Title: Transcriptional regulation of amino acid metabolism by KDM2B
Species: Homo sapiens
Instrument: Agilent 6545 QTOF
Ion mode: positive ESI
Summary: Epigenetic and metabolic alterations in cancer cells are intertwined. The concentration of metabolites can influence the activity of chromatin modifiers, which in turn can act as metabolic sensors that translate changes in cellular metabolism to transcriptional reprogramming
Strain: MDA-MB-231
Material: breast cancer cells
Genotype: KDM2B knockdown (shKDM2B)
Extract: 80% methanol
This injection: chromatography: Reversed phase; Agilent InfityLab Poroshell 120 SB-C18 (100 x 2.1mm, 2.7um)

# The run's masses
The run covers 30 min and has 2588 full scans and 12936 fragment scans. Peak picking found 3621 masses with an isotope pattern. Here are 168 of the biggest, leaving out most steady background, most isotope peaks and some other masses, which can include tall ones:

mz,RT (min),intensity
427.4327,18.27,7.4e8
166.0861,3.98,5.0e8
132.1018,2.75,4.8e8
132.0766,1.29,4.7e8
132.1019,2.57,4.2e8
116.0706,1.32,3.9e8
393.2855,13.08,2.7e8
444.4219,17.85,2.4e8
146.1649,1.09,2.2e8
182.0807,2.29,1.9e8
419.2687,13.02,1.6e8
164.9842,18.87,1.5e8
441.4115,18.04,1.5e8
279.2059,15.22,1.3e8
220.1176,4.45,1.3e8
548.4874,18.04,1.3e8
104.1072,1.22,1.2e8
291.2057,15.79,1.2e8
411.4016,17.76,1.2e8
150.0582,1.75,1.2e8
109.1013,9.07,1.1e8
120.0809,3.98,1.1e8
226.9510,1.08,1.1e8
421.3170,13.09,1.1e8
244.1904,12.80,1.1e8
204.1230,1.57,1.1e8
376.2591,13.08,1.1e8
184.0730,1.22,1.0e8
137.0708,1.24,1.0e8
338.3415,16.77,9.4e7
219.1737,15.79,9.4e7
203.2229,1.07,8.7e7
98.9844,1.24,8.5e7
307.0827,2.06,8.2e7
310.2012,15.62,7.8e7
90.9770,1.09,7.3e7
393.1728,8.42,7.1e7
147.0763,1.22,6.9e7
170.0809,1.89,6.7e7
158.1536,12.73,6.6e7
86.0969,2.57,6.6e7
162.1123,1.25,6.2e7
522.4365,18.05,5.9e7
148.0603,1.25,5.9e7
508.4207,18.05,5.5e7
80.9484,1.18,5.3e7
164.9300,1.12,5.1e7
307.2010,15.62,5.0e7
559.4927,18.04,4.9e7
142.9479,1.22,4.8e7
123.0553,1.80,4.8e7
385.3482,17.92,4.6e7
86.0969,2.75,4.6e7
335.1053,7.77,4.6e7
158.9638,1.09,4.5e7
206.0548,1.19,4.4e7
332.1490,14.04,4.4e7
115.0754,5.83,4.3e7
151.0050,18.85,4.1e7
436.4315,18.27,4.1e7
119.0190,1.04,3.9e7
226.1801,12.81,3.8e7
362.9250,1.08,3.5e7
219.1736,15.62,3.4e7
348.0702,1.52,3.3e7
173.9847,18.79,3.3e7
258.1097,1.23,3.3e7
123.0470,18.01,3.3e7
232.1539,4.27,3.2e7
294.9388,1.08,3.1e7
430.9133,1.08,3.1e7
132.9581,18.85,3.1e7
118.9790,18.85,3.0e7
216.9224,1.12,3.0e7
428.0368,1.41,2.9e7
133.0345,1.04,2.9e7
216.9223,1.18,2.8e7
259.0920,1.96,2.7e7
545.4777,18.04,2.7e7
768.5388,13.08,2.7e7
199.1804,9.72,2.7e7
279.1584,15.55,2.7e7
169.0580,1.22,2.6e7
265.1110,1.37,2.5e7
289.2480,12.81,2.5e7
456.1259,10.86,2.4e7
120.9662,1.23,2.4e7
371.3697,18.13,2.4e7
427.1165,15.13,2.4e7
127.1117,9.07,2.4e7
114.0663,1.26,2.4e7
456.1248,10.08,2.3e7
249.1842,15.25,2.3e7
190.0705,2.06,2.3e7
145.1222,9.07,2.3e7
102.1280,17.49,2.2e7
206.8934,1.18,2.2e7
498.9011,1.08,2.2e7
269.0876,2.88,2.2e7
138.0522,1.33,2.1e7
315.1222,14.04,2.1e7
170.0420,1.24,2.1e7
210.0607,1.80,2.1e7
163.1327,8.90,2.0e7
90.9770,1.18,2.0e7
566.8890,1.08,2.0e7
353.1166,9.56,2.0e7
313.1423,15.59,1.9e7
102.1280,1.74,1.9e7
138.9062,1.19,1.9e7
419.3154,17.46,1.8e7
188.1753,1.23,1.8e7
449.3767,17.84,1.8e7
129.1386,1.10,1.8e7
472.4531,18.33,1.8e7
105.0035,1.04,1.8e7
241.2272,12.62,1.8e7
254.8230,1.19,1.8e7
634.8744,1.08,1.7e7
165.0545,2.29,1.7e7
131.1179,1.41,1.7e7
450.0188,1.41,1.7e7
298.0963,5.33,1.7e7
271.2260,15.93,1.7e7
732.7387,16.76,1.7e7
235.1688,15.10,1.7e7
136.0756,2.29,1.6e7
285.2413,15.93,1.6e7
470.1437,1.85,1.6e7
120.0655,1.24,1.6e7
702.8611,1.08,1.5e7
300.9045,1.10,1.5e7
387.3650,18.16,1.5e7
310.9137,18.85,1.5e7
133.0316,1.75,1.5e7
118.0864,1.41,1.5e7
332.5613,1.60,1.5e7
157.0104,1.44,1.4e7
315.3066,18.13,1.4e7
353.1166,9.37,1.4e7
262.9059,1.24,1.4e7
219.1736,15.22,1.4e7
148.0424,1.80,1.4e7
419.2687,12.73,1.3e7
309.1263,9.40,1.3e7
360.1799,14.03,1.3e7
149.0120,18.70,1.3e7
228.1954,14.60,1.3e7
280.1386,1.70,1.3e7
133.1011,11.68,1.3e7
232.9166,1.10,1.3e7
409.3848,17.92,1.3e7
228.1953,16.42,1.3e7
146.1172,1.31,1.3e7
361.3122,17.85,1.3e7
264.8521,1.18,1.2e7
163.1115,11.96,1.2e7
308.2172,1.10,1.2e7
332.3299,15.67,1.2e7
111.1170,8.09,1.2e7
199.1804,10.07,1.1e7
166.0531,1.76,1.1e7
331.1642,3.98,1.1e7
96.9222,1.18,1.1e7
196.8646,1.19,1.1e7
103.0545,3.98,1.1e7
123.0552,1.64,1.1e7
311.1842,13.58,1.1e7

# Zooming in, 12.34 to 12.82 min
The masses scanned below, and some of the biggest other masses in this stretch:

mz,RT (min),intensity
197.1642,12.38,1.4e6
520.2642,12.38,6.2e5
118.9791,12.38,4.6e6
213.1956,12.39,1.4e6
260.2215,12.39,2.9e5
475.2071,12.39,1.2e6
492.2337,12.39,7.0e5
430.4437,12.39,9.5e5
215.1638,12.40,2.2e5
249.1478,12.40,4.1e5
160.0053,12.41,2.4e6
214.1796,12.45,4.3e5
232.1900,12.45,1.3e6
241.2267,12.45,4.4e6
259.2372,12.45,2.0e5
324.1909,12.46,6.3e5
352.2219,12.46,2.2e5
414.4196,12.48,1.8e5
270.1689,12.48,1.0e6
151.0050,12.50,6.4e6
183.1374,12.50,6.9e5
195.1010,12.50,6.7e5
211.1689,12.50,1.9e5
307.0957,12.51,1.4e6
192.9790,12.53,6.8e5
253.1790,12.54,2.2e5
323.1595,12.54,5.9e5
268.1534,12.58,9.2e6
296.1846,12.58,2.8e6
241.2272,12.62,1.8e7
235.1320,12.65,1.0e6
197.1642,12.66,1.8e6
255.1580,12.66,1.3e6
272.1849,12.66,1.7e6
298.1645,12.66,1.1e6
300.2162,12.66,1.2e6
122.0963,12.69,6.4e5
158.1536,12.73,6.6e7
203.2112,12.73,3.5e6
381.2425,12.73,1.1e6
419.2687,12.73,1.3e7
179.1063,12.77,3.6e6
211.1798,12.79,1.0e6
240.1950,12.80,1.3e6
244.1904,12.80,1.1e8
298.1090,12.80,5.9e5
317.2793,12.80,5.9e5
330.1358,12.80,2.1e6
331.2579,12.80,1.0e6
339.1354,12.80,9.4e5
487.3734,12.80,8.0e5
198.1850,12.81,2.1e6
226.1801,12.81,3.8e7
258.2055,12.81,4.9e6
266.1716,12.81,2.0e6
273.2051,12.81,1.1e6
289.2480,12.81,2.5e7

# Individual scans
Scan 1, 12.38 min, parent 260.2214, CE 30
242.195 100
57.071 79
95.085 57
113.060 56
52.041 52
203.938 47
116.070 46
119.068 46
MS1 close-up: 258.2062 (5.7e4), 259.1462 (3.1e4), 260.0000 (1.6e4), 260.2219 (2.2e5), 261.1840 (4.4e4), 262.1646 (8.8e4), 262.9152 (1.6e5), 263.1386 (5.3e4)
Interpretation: Best ion formula, uncertain: C14H30NO3+.

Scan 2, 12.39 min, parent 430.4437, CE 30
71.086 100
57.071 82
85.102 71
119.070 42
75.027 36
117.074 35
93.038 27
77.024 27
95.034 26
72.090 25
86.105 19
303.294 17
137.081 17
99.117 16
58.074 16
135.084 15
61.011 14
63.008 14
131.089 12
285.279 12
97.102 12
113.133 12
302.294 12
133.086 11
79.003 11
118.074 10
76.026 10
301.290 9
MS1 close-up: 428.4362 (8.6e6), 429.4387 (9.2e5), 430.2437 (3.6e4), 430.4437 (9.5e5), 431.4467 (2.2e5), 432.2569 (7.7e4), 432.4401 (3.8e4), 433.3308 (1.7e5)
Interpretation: By mass alone: 133.086 C6H13O3+, 119.070 C5H11O3+, 113.133 C8H17+, 99.117 C7H15+, 97.102 C7H13+, 85.102 C6H13+, 77.024 C2H5O3+, 71.086 C5H11+.

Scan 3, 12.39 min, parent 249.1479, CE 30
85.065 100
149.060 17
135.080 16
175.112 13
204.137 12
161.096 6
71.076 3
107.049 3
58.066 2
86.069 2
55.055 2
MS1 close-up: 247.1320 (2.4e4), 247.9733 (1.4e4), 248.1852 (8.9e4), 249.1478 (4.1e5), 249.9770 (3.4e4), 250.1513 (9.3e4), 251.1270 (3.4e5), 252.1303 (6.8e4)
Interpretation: The ion is C15H21O3+.
Annotated peaks:
- 175.112 C12H15O+ (C3H6O2 lost)
- 161.096 C11H13O+ (C4H8O2 lost)
- 149.060 C9H9O2+ (C6H12O lost)
- 135.080 C9H11O+ (C6H10O2 lost)
- 85.065 C5H9O+ (C10H12O2 lost)
Structure candidates for C15H20O3 [M+H]+, most likely first:
- 1-(4-ethoxyphenyl)-2-(1-methoxycyclobutyl)ethanone, CCOc1ccc(C(=O)CC2(OC)CCC2)cc1 (0.08)
- 1-(4-ethoxyphenyl)-2-(oxan-2-yl)ethanone, CCOc1ccc(C(=O)CC2CCCCO2)cc1 (0.05)
- none of these (0.87)

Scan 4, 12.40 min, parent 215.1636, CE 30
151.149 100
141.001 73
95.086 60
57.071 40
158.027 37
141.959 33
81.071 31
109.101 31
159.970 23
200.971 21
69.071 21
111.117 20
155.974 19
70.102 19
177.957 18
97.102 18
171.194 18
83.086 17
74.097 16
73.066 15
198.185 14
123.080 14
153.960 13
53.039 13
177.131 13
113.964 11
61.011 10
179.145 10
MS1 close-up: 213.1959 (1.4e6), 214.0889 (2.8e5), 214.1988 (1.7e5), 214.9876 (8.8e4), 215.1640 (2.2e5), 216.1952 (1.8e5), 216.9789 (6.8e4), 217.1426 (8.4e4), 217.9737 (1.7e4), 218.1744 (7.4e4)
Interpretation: Likely formula C12H22O3 ([M+H]+, ion C12H23O3+).
Annotated peaks:
- 151.149 C11H19+ (CH2O2 + H2O lost)
- 111.117 C8H15+ (C4H8O3 lost)
- 109.101 C8H13+ (C4H10O3 lost)
- 97.102 C7H13+ (C5H10O3 lost)
- 95.086 C7H11+ (C5H12O3 lost)
- 83.086 C6H11+ (C6H12O3 lost)
- 81.071 C6H9+ (C6H14O3 lost)
- 73.066 C4H9O+ (C8H14O2 lost)
- 69.071 C5H9+ (C7H14O3 lost)
- 57.071 C4H9+ (C8H14O3 lost)
- 53.039 C4H5+ (C8H18O3 lost)

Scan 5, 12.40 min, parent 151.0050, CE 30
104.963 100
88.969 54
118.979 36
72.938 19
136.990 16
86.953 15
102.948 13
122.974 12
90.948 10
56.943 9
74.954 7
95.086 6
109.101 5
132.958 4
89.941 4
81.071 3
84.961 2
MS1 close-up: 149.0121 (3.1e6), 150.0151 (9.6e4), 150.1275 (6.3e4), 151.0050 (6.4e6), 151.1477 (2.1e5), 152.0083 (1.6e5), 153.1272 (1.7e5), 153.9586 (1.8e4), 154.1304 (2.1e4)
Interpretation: Likely inorganic or metal-containing ion.

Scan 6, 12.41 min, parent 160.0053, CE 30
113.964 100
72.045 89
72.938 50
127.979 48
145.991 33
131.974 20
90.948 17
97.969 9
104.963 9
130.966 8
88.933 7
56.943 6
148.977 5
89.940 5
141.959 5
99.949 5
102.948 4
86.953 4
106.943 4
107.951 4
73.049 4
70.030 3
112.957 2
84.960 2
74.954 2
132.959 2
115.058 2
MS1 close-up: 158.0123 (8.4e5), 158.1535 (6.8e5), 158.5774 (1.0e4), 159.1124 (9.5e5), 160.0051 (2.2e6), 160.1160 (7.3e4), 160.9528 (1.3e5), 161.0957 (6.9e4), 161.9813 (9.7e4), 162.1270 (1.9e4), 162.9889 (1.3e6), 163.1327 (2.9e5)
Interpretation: Likely inorganic or metal-containing ion.

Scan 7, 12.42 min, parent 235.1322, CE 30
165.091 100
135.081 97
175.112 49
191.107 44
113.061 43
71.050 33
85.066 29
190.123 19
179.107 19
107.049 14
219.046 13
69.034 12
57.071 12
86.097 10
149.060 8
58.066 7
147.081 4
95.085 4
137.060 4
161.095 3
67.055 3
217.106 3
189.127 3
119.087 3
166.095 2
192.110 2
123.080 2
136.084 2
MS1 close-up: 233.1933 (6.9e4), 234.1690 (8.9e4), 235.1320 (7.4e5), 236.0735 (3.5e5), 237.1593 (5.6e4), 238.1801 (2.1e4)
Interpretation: The ion is best explained as C14H19O3+.
Annotated peaks:
- 191.107 C12H15O2+ (C2H4O lost)
- 179.107 C11H15O2+ (C3H4O lost)
- 175.112 C12H15O+ (C2H4O2 lost)
- 165.091 C10H13O2+ (C4H6O lost)
- 149.060 C9H9O2+ (C5H10O lost)
- 147.081 C10H11O+ (C4H8O2 lost)
- 135.081 C9H11O+ (C5H8O2 lost)
- 113.061 C6H9O2+ (C8H10O lost)
- 107.049 C7H7O+ (C7H12O2 lost)
- 85.066 C5H9O+ (C9H10O2 lost)
- 71.050 C4H7O+ (C10H12O2 lost)
- 69.034 C4H5O+ (C10H14O2 lost)
- 57.071 C4H9+ (C10H10O3 lost)

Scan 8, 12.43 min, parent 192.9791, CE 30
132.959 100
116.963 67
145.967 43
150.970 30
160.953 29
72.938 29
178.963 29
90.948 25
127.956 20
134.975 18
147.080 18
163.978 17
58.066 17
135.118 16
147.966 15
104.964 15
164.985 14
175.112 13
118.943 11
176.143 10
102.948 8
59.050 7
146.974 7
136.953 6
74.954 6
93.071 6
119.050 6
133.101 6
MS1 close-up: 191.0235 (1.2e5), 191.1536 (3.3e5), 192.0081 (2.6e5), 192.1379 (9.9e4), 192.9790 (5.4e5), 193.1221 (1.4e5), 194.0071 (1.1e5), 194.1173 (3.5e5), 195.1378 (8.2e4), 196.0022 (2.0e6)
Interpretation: Likely inorganic or metal-containing ion.

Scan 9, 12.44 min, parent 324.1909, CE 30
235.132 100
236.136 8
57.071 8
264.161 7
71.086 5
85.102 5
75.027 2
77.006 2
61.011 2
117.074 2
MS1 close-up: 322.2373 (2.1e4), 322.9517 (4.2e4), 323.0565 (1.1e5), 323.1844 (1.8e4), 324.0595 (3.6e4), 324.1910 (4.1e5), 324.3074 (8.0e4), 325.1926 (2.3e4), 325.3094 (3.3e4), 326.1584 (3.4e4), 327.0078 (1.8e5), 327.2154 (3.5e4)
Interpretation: Formula candidates: C16H26N3O4+ 0.57. If right, neutral C16H25N3O4, [M+H]+. Under C16H26N3O4+: assigned ions: 264.161 C15H22NO3+, 85.102 C6H13+, 71.086 C5H11+, 57.071 C4H9+.

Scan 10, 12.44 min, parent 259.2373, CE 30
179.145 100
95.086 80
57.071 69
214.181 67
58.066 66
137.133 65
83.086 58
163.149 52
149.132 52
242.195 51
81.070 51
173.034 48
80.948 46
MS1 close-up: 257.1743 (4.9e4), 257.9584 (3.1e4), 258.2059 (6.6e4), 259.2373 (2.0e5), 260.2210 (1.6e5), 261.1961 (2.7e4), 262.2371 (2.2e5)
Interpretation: Best ion formula, uncertain: C14H31N2O2+. Another ion of the same compound would help confirm this.
Annotated peaks:
- 214.181 C12H24NO2+ (C2H7N lost)
- 163.149 C12H19+
- 149.132 C11H17+
- 137.133 C10H17+
- 95.086 C7H11+
- 83.086 C6H11+ (C8H20N2O2 lost)
- 81.070 C6H9+
- 58.066 C3H8N+
- 57.071 C4H9+

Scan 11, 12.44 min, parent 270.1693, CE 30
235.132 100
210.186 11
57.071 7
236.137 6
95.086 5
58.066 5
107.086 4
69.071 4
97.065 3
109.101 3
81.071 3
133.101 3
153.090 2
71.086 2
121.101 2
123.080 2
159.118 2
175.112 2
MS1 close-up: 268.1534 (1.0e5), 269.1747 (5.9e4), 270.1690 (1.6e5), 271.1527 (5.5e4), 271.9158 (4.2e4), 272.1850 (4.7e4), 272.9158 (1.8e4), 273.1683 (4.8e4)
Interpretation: Likely formula C14H20O4 ([M+NH4]+, ion C14H24NO4+).

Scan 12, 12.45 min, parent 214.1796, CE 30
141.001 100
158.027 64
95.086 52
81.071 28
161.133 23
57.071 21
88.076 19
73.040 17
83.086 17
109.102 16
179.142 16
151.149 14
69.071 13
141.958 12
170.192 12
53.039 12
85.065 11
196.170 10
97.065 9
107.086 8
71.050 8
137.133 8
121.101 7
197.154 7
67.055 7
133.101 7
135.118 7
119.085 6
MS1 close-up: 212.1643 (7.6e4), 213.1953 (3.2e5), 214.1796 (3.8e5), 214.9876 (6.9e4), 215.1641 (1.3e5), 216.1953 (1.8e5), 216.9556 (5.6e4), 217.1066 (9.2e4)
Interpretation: Likely formula C12H20O2 ([M+NH4]+, ion C12H24NO2+).
Annotated peaks:
- 197.154 C12H21O2+ (NH3 lost)
- 196.170 C12H22NO+ (H2O lost)
- 170.192 C11H24N+ (CO2 lost)
- 161.133 C12H17+ (2 H2O + NH3 lost)
- 151.149 C11H19+ (CH5NO2 lost)
- 137.133 C10H17+ (C2H7NO2 lost)
- 135.118 C10H15+
- 133.101 C10H13+
- 121.101 C9H13+
- 119.085 C9H11+
- 109.102 C8H13+ (C4H11NO2 lost)
- 107.086 C8H11+
- 97.065 C6H9O+ (C6H15NO lost)
- 95.086 C7H11+ (C5H13NO2 lost)
- 85.065 C5H9O+ (C7H15NO lost)
- 83.086 C6H11+ (C6H13NO2 lost)
- 81.071 C6H9+ (C6H15NO2 lost)
- 71.050 C4H7O+ (C8H17NO lost)
- 69.071 C5H9+ (C7H15NO2 lost)
- 67.055 C5H7+ (C7H17NO2 lost)
- 57.071 C4H9+ (C8H15NO2 lost)
- 53.039 C4H5+ (C8H19NO2 lost)

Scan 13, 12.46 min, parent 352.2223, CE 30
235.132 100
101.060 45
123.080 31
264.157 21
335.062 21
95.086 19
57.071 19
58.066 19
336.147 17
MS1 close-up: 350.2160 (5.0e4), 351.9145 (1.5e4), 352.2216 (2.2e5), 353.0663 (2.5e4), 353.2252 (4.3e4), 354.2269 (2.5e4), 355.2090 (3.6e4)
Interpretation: Formula candidates: C18H30N3O4+ 0.75. If right, neutral C18H29N3O4, [M+H]+. Under C18H30N3O4+: assigned ions: 123.080 C8H11O+, 101.060 C5H9O2+, 95.086 C7H11+, 58.066 C3H8N+, 57.071 C4H9+.

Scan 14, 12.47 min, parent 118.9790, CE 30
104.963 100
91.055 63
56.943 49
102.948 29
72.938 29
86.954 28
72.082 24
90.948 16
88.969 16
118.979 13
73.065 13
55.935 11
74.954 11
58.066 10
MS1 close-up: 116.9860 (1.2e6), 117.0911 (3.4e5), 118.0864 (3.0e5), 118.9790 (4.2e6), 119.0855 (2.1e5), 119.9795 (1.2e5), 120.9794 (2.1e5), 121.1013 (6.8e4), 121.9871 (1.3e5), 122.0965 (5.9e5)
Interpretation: Likely inorganic or metal-containing ion.

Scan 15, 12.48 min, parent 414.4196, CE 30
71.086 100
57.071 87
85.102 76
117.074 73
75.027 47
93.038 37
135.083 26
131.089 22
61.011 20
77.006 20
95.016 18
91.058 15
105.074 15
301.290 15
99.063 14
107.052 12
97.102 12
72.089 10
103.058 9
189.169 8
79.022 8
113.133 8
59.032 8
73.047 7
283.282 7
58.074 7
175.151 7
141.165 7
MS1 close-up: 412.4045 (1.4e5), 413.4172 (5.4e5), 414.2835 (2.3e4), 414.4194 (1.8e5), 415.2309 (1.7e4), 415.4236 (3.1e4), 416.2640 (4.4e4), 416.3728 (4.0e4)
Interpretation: By mass alone: 141.165 C10H21+, 113.133 C8H17+, 97.102 C7H13+, 85.102 C6H13+, 71.086 C5H11+.

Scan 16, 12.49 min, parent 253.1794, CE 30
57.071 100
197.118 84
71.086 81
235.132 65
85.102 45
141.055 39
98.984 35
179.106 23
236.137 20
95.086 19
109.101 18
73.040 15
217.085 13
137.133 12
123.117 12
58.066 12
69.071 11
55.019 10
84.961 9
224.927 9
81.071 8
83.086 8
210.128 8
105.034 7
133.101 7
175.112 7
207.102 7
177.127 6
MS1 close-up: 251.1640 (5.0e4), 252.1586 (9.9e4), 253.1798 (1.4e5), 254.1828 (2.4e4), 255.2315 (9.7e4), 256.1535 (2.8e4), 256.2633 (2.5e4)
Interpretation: Likely formula C15H24O3 ([M+H]+, ion C15H25O3+).
Annotated peaks:
- 197.118 C11H17O3+ (C4H8 lost)
- 175.112 C12H15O+
- 141.055 C7H9O3+ (C8H16 lost)
- 137.133 C10H17+ (C5H8O3 lost)
- 133.101 C10H13+ (C5H12O3 lost)
- 123.117 C9H15+ (C6H10O3 lost)
- 109.101 C8H13+ (C7H12O3 lost)
- 105.034 C7H5O+
- 95.086 C7H11+ (C8H14O3 lost)
- 85.102 C6H13+ (C9H12O3 lost)
- 83.086 C6H11+ (C9H14O3 lost)
- 81.071 C6H9+ (C9H16O3 lost)
- 71.086 C5H11+ (C10H14O3 lost)
- 69.071 C5H9+ (C10H16O3 lost)
- 57.071 C4H9+ (C11H16O3 lost)
- 55.019 C3H3O+ (C12H22O2 lost)

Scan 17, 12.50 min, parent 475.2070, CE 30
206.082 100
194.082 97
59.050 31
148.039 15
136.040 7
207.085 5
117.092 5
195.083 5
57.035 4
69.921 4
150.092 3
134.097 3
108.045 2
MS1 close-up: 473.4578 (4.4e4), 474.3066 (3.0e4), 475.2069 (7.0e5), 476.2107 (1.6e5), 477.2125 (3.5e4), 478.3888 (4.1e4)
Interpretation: By mass alone: 59.050 C3H7O+. Formula candidates: C25H35N2O3S2+ 0.09.

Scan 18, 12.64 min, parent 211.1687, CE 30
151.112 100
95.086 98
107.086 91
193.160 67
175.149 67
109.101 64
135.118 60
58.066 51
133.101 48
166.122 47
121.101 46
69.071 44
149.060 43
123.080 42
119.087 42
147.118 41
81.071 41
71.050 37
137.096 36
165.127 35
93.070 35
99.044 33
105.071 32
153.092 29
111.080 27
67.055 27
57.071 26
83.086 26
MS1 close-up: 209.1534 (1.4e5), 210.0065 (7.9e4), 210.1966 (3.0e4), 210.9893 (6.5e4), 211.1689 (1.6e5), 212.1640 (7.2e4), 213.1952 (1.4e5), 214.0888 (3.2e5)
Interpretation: Likely formula C13H22O2 ([M+H]+, ion C13H23O2+).
Annotated peaks:
- 193.160 C13H21O+ (H2O lost)
- 175.149 C13H19+ (2 H2O lost)
- 165.127 C11H17O+ (C2H6O lost)
- 153.092 C9H13O2+ (C4H10 lost)
- 151.112 C10H15O+ (C3H8O lost)
- 147.118 C11H15+
- 137.096 C9H13O+ (C4H10O lost)
- 135.118 C10H15+ (C3H8O2 lost)
- 133.101 C10H13+
- 123.080 C8H11O+ (C5H12O lost)
- 121.101 C9H13+ (C4H10O2 lost)
- 111.080 C7H11O+ (C6H12O lost)
- 109.101 C8H13+ (C5H10O2 lost)
- 107.086 C8H11+ (C5H12O2 lost)
- 105.071 C8H9+
- 99.044 C5H7O2+ (C8H16 lost)
- 95.086 C7H11+ (C6H12O2 lost)
- 93.070 C7H9+ (C6H14O2 lost)
- 83.086 C6H11+ (C7H12O2 lost)
- 81.071 C6H9+ (C7H14O2 lost)
- 71.050 C4H7O+ (C9H16O lost)
- 69.071 C5H9+ (C8H14O2 lost)
- 67.055 C5H7+ (C8H16O2 lost)
- 57.071 C4H9+ (C9H14O2 lost)

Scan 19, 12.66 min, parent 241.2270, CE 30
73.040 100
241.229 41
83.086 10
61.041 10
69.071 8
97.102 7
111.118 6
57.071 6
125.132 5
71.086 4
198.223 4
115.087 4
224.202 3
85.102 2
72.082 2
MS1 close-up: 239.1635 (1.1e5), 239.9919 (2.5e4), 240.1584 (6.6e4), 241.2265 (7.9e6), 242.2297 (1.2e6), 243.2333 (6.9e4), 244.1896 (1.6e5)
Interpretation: Likely formula C14H28N2O ([M+H]+, ion C14H29N2O+).
Annotated peaks:
- 241.229 C14H29N2O+ (precursor)
- 125.132 C9H17+ (C5H12N2O lost)
- 111.118 C8H15+ (C6H14N2O lost)
- 97.102 C7H13+ (C7H16N2O lost)
- 83.086 C6H11+ (C8H18N2O lost)
- 73.040 C2H5N2O+ (C12H24 lost)
- 69.071 C5H9+ (C9H20N2O lost)
- 57.071 C4H9+ (C10H20N2O lost)
Structure candidates for C14H28N2O [M+H]+, most likely first:
- 4-undecylimidazolidin-2-one, CCCCCCCCCCCC1CNC(=O)N1 (0.08)
- 5,5-dipentyl-1,3-diazinan-2-one, CCCCCC1(CCCCC)CNC(=O)NC1 (0.07)
- 4,5,6-tri(propan-2-yl)-1,3-diazepan-2-one, CC(C)C1CNC(=O)NC(C(C)C)C1C(C)C (0.04)
- CCCCCC1(CCCCC)CCNC(=O)N1 (in silico) (0.03)
- none of these (0.78)

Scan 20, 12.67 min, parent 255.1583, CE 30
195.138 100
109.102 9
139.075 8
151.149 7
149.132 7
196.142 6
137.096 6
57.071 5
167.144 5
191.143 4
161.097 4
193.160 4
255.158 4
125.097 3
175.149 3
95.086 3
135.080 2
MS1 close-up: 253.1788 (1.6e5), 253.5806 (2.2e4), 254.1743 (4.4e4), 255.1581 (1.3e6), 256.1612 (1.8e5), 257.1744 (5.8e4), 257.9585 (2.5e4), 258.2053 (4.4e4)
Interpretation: Likely formula C14H22O4 ([M+H]+, ion C14H23O4+).
Annotated peaks:
- 255.158 C14H23O4+ (precursor)
- 195.138 C12H19O2+ (C2H4O2 lost)
- 191.143 C13H19O+ (CH2O2 + H2O lost)
- 167.144 C11H19O+ (C3H4O3 lost)
- 161.097 C11H13O+
- 151.149 C11H19+ (C3H4O4 lost)
- 139.075 C8H11O2+ (C6H12O2 lost)
- 137.096 C9H13O+ (C5H10O3 lost)
- 109.102 C8H13+ (C6H10O4 lost)
- 57.071 C4H9+ (C10H14O4 lost)

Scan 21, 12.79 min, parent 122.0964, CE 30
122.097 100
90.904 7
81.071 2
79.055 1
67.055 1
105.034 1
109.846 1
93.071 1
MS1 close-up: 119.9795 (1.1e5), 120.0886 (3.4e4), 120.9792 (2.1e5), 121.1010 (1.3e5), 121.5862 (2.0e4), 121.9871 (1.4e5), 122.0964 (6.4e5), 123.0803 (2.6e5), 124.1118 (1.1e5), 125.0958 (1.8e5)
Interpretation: The ion is C8H12N+.

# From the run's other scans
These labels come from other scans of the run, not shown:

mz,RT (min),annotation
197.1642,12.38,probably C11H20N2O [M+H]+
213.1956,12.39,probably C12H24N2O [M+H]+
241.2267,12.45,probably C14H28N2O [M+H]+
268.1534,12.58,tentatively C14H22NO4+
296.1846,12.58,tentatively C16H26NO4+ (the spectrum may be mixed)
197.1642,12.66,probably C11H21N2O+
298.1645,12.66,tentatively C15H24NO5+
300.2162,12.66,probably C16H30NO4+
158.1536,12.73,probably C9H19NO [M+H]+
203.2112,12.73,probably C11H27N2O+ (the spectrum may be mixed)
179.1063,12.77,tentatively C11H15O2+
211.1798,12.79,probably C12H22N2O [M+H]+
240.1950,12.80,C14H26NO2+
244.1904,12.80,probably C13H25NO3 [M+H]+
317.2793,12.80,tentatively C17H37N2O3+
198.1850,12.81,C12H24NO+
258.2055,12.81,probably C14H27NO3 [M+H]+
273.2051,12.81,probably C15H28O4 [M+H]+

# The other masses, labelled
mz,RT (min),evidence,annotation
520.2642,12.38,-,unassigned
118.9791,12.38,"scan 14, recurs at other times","probably an inorganic or metal-containing ion (perhaps background, or a peak's tail)"
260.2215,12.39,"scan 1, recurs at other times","tentatively C14H30NO3+ (perhaps background, or a peak's tail)"
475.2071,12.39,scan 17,unassigned
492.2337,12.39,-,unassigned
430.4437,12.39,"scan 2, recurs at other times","unassigned (perhaps background, or a peak's tail)"
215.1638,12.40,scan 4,probably C12H22O3 [M+H]+
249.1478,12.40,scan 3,C15H21O3+
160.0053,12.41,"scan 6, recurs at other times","probably an inorganic or metal-containing ion (perhaps background, or a peak's tail)"
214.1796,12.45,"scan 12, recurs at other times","probably C12H20O2 [M+NH4]+ (perhaps background, or a peak's tail)"
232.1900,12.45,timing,probably [M+NH4]+ of the molecule that gives 215.1638 (C12H22O3)
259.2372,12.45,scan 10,tentatively C14H31N2O2+
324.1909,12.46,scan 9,unassigned
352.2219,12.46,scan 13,unassigned
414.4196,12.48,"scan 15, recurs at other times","unassigned (perhaps background, or a peak's tail)"
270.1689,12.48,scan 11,probably C14H20O4 [M+NH4]+
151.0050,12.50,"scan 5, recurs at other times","probably an inorganic or metal-containing ion (perhaps background, or a peak's tail)"
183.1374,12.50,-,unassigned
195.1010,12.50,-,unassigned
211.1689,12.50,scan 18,probably C13H22O2 [M+H]+
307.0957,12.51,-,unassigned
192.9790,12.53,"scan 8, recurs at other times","probably an inorganic or metal-containing ion (perhaps background, or a peak's tail)"
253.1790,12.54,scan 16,probably C15H24O3 [M+H]+
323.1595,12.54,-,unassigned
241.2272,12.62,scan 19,probably C14H28N2O [M+H]+
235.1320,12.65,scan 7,C14H19O3+
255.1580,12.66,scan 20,probably C14H22O4 [M+H]+
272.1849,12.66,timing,probably [M+NH4]+ of the molecule that gives 255.1580 (C14H22O4)
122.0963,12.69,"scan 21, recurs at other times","probably C8H12N+ (perhaps background, or a peak's tail)"
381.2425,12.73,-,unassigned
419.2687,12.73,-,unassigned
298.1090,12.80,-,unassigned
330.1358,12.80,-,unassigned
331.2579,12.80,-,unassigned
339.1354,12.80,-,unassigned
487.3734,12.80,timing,probably [2M+H]+ of the molecule that gives 244.1904 (C13H25NO3)
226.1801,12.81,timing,probably [M+H-H2O]+ of the molecule that gives 244.1904 (C13H25NO3)
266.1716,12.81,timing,probably [M+Na]+ of the molecule that gives 244.1904 (C13H25NO3)
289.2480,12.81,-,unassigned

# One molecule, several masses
- At 12.40 min, 2 masses probably come from one molecule, C12H22O3: 215.1638 [M+H]+ and 232.1900 [M+NH4]+.
- At 12.66 min, 2 masses probably come from one molecule, C14H22O4: 255.1580 [M+H]+ and 272.1849 [M+NH4]+.
- At 12.80 min, 4 masses probably come from one molecule, C13H25NO3: 244.1904 [M+H]+, 266.1716 [M+Na]+, 226.1801 [M+H-H2O]+ and 487.3734 [2M+H]+.